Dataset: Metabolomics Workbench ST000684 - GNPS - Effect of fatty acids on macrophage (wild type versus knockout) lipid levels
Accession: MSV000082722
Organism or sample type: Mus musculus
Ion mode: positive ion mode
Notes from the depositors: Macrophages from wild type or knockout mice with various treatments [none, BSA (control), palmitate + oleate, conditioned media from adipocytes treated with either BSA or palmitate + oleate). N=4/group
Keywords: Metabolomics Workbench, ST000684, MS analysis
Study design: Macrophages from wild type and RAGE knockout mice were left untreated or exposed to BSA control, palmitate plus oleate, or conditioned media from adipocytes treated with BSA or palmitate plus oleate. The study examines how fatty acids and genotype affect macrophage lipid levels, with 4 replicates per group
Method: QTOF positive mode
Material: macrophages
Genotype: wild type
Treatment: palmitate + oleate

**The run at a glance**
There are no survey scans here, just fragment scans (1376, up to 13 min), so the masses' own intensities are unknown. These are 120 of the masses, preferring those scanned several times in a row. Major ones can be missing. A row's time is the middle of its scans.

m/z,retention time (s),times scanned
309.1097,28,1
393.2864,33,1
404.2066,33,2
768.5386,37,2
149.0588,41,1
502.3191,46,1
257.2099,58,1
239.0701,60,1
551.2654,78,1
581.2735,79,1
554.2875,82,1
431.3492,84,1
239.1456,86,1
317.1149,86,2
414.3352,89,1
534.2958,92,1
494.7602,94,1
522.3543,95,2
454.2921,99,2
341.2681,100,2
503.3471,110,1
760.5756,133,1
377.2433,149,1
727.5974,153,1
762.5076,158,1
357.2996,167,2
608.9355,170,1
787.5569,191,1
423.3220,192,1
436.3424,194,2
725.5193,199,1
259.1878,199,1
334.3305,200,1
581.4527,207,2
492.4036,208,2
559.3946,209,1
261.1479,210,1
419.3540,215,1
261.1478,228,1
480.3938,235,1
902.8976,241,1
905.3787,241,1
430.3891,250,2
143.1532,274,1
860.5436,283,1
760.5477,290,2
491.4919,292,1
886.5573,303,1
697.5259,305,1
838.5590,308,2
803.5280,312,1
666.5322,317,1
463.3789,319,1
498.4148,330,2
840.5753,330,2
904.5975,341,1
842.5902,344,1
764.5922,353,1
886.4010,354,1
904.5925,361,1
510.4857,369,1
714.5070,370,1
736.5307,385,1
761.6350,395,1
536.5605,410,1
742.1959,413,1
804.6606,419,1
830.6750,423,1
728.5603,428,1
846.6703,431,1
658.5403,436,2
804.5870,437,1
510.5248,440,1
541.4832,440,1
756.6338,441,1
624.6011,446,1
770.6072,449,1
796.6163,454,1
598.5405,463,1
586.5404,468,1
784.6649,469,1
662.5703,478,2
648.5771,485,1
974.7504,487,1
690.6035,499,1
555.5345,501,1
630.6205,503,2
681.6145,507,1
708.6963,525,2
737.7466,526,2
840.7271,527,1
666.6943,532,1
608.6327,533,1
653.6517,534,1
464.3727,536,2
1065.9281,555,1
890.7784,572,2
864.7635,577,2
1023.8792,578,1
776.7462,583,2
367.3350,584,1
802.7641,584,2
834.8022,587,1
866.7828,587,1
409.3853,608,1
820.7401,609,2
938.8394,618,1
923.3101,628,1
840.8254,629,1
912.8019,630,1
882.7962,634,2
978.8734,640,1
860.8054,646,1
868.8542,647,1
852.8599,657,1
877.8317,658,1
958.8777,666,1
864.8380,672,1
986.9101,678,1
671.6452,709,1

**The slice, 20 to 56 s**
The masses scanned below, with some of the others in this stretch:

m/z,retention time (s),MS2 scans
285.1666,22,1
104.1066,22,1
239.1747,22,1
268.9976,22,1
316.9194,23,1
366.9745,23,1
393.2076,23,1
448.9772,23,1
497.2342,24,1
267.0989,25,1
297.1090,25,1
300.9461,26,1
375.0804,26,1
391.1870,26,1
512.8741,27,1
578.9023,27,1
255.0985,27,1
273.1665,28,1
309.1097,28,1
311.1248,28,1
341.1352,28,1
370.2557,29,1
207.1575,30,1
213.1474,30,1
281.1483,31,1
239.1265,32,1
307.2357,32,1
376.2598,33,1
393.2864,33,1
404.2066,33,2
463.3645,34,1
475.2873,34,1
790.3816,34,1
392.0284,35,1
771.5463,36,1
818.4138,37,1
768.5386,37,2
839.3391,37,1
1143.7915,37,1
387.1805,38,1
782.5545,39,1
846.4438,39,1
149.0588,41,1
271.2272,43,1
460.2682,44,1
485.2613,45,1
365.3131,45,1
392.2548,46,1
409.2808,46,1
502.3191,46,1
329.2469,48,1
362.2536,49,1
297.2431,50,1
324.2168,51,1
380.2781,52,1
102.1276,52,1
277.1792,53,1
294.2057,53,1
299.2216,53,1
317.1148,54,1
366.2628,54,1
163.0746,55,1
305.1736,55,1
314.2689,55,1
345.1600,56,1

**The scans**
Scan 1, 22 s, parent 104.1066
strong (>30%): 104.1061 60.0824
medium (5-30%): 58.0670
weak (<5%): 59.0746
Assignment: Ion formula C5H14NO+; adduct and structure open. A better scan would help confirm this.

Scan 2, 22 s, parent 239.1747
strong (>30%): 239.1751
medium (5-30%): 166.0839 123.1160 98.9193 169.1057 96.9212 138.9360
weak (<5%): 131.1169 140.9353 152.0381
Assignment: Ion formula C13H23N2O2+; adduct and structure open. A better scan would help confirm this.

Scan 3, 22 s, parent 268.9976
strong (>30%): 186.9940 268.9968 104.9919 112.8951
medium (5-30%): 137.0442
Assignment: Reads as salt cluster ion (C6H9O6Na4+).

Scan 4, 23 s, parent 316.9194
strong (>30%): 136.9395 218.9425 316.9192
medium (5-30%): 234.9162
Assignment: Reads as salt cluster ion (C4H9O8PNaK2+).

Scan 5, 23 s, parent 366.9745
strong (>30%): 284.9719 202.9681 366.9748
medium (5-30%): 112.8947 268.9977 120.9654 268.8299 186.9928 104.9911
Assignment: Likely inorganic or metal-containing ion.

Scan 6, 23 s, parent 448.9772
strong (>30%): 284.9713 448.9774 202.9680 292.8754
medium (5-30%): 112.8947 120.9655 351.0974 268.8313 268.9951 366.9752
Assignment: Likely inorganic or metal-containing ion.

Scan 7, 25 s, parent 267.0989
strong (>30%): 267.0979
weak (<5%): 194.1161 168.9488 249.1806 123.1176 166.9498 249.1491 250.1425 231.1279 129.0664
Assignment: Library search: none. No formula scored well. By mass alone: 123.1176 C9H15+.

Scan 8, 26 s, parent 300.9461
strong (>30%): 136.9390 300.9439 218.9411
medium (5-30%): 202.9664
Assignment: Likely inorganic or metal-containing ion.

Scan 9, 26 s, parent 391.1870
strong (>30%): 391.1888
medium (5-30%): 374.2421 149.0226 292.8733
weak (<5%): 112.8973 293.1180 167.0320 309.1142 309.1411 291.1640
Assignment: Best ion formula, uncertain: C20H32KO5+. Another ion of the same compound would help confirm this.

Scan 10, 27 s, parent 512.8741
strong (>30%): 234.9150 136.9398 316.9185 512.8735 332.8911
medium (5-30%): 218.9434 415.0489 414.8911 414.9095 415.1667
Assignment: Likely inorganic or metal-containing ion.

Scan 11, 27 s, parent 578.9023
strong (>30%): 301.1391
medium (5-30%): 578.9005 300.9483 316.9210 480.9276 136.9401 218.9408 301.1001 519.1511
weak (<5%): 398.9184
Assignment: Likely inorganic or metal-containing ion. A better scan would help confirm this.

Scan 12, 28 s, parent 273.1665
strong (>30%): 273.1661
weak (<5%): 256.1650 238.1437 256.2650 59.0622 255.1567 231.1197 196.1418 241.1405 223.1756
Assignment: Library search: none. No formula scored well. Mass differences fit CH4O to 241.1405, C3H6 to 231.1197.

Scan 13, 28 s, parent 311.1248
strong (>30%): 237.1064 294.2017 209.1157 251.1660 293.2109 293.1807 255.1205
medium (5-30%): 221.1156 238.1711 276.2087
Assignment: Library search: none. No formula scored well.

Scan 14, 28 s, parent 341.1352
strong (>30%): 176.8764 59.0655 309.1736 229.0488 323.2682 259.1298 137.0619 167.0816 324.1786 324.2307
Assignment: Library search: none. No formula scored well.

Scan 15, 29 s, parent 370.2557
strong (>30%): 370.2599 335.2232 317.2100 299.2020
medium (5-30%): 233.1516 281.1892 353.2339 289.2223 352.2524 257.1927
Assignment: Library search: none. No formula scored well.

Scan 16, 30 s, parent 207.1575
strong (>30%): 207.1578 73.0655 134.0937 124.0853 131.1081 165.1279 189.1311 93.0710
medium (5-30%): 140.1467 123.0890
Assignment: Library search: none. No formula scored well.

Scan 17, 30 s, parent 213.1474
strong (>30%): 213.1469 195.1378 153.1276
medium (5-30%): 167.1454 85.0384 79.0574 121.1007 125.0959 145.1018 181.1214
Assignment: Best ion formula, uncertain: C12H21O3+.

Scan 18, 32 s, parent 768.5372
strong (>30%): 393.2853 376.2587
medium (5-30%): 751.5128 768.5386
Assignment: [2M+NH4]+ of C21H33N3O3; best candidate, uncertain: CC(C)(C)C(=O)Nc1cc(NC(=O)C(C)(C)C)cc(NC(=O)C(C)(C)C)c1. Likely class: Benzene and substituted derivatives. Another ion of the same compound would help confirm this.
Peaks:
  768.5386: C42H70N7O6+ precursor
  751.5128: C42H67N6O6+ (loss of NH3)
  393.2853: C21H37N4O3+
  376.2587: C21H34N3O3+

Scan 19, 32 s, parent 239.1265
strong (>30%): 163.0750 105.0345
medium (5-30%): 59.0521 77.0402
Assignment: Ion C13H19O4+, likely [M+H]+ of C13H18O4; structure open. Likely class: Benzene and substituted derivatives. A better scan would help confirm this.
Peaks:
  163.0750: C10H11O2+ (loss of C3H8O2)
Candidates for C13H18O4 [M+H]+, with the chance of each:
  1-(2-hydroxypropoxy)propan-2-yl benzoate, CC(O)COCC(C)OC(=O)c1ccccc1 (14%)
  1-(1-hydroxypropan-2-yloxy)propan-2-yl benzoate, CC(CO)OCC(C)OC(=O)c1ccccc1 (4%)
  none of these (82%)

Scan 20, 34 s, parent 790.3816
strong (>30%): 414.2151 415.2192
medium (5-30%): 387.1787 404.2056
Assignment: Ion formula C44H56NO12+; adduct and structure open. Another ion of the same compound would help confirm this.

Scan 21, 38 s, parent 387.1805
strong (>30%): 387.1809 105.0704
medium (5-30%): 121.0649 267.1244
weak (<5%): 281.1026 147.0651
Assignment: Ion C22H27O6+, likely [M+H]+ of C22H26O6; structure open.
Peaks:
  387.1809: C22H27O6+ precursor
  281.1026: C14H17O6+ (loss of C8H10)
  147.0651: C6H11O4+
  121.0649: C8H9O+
  105.0704: C8H9+
Candidates for C22H26O6 [M+H]+, with the chance of each:
  Cc1ccc(C2OC3COC(c4ccc(C)cc4)OC3C(C(O)CO)O2)cc1 (51%)
  Cc1ccc(C2OCC(C3OC(c4ccc(C)cc4)OC3C(O)CO)O2)cc1 (5%)
  Cc1ccc(C2OCC(C(O)C(O)C3COC(c4ccc(C)cc4)O3)O2)cc1 (4%)
  none of these (40%)

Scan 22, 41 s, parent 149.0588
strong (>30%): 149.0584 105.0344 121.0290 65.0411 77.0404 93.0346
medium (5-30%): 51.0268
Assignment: Best ion formula, uncertain: C9H9O2+. A better scan would help confirm this.

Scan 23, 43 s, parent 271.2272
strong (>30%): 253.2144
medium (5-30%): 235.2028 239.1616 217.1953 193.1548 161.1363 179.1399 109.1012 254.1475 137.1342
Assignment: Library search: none. Candidate ion formulas, none certain: C16H31O3+, score 0.89. Assuming C16H31O3+: assigned ions: 253.2144 C16H29O2+, 217.1953 C16H25+, 109.1012 C8H13+. Mass differences fit 3 H2O to 217.1953.

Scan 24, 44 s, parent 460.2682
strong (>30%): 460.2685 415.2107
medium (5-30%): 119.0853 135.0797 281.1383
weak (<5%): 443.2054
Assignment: Best ion formula, uncertain: C26H38NO6+.
Peaks:
  460.2685: C26H38NO6+ precursor
  415.2107: C24H31O6+ (loss of C2H7N)
  281.1383: C15H21O5+ (loss of C11H17NO)
  135.0797: C9H11O+
  119.0853: C9H11+

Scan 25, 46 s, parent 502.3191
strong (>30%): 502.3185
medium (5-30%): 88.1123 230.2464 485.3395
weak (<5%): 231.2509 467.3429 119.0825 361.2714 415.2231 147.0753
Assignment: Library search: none. No formula scored well. By mass alone: 147.0753 C5H11N2O3+, 88.1123 C5H14N+.

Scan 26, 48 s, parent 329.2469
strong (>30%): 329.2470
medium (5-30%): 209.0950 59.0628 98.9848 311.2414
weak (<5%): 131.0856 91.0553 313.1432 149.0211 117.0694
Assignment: Best ion formula, uncertain: C22H33O2+. A better scan would help confirm this.

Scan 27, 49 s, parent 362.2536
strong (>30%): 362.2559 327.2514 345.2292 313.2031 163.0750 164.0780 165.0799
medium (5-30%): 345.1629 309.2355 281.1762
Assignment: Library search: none. No formula scored well.

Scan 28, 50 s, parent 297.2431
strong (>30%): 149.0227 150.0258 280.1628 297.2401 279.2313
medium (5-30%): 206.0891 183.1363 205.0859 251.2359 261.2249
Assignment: Best ion formula, uncertain: C18H33O3+. Another ion of the same compound would help confirm this.

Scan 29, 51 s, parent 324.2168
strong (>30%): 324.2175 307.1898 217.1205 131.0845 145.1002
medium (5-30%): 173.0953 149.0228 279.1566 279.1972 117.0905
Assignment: Best ion formula, uncertain: C18H30NO4+.
Peaks:
  324.2175: C18H30NO4+ precursor
  307.1898: C18H27O4+ (loss of NH3)
  279.1566: C16H23O4+ (loss of C2H7N)
  173.0953: C12H13O+
  149.0228: C8H5O3+
  145.1002: C11H13+ (loss of C7H17NO4)
  131.0845: C10H11+ (loss of C8H19NO4)
  117.0905: C6H13O2+

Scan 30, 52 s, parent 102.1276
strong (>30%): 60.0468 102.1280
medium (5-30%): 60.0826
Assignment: Best ion formula, uncertain: C6H16N+.

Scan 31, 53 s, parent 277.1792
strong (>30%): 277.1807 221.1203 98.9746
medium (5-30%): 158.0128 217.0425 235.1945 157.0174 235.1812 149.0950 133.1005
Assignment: Ion formula C17H25O3+; adduct and structure open. Another ion of the same compound would help confirm this.

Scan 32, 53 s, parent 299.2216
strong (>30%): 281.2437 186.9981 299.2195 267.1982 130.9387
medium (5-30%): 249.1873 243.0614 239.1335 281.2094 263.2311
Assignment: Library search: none. No formula scored well. Mass differences fit H2O to 281.2094.

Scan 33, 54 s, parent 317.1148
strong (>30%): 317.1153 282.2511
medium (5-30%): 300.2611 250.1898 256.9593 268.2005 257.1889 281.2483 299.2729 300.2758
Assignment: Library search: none. No formula scored well.

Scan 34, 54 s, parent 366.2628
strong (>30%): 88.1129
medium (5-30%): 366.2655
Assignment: Best ion formula, uncertain: C21H36NO4+.
Peaks:
  366.2655: C21H36NO4+ precursor
  88.1129: C5H14N+
Candidates for C21H35NO4 [M+H]+, with the chance of each:
  CCCCCCCCCCCCNC(Cc1ccc(O)c(O)c1)C(=O)O (5%)
  none of these (95%)

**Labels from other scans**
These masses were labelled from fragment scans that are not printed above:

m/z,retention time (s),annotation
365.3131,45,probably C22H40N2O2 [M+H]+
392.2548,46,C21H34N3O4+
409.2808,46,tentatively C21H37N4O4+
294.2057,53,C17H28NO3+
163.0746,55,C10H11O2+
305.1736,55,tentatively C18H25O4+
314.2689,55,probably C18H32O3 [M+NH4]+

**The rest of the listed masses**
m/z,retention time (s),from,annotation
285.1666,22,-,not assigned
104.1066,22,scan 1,probably C5H14NO+
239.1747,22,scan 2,probably C13H23N2O2+
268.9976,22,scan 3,probably a salt cluster ion
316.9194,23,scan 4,probably a salt cluster ion
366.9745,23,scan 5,probably an inorganic or metal-containing ion
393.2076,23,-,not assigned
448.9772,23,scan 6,probably an inorganic or metal-containing ion
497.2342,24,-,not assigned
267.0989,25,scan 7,not assigned
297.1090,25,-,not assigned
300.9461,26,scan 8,probably an inorganic or metal-containing ion
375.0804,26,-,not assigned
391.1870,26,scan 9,tentatively C20H32KO5+
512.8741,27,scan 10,probably an inorganic or metal-containing ion
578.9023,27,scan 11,probably an inorganic or metal-containing ion
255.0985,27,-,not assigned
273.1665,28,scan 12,not assigned
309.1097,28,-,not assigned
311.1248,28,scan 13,not assigned
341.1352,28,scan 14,not assigned
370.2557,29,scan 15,not assigned
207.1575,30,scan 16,not assigned
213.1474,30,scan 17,tentatively C12H21O3+
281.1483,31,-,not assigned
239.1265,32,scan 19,probably C13H18O4 [M+H]+
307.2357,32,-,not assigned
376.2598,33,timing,"probably [M+H]+ of the molecule that gives 768.5386 (C21H33N3O3), usually a lab contaminant"
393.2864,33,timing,"probably [M+NH4]+ of the molecule that gives 768.5386 (C21H33N3O3), usually a lab contaminant"
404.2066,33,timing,probably [M+NH4]+ of the molecule that gives 387.1805 (C22H26O6)
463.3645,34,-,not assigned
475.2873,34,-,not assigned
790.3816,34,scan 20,probably C44H56NO12+
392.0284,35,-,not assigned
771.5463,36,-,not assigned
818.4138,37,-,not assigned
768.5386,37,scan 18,"tentatively CC(C)(C)C(=O)Nc1cc(NC(=O)C(C)(C)C)cc(NC(=O)C(C)(C)C)c1, C21H33N3O3 [2M+NH4]+, usually a lab contaminant"
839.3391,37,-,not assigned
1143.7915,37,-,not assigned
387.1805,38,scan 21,probably C22H26O6 [M+H]+
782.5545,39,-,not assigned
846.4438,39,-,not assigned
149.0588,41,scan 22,tentatively C9H9O2+
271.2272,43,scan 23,not assigned
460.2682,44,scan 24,tentatively C26H38NO6+
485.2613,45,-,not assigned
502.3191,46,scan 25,not assigned
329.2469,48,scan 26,tentatively C22H33O2+
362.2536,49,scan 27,not assigned
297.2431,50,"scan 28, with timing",probably [M+H]+ of the molecule that gives 314.2689 (C18H32O3)
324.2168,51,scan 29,tentatively C18H30NO4+
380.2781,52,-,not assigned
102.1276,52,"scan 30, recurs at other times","tentatively C6H16N+ (perhaps background, or a peak's tail)"
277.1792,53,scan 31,probably C17H25O3+
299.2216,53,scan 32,not assigned
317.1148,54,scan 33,not assigned
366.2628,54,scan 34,tentatively C21H36NO4+
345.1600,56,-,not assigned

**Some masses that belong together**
- At 37 s, 3 masses probably come from one molecule, tentatively CC(C)(C)C(=O)Nc1cc(NC(=O)C(C)(C)C)cc(NC(=O)C(C)(C)C)c1 (C21H33N3O3), usually a lab contaminant: 768.5386 [2M+NH4]+, 376.2598 [M+H]+ and 393.2864 [M+NH4]+.
- At 38 s, 2 masses probably come from one molecule, C22H26O6: 387.1805 [M+H]+ and 404.2066 [M+NH4]+.
- At 55 s, 2 masses probably come from one molecule, C18H32O3: 314.2689 [M+NH4]+ and 297.2431 [M+H]+.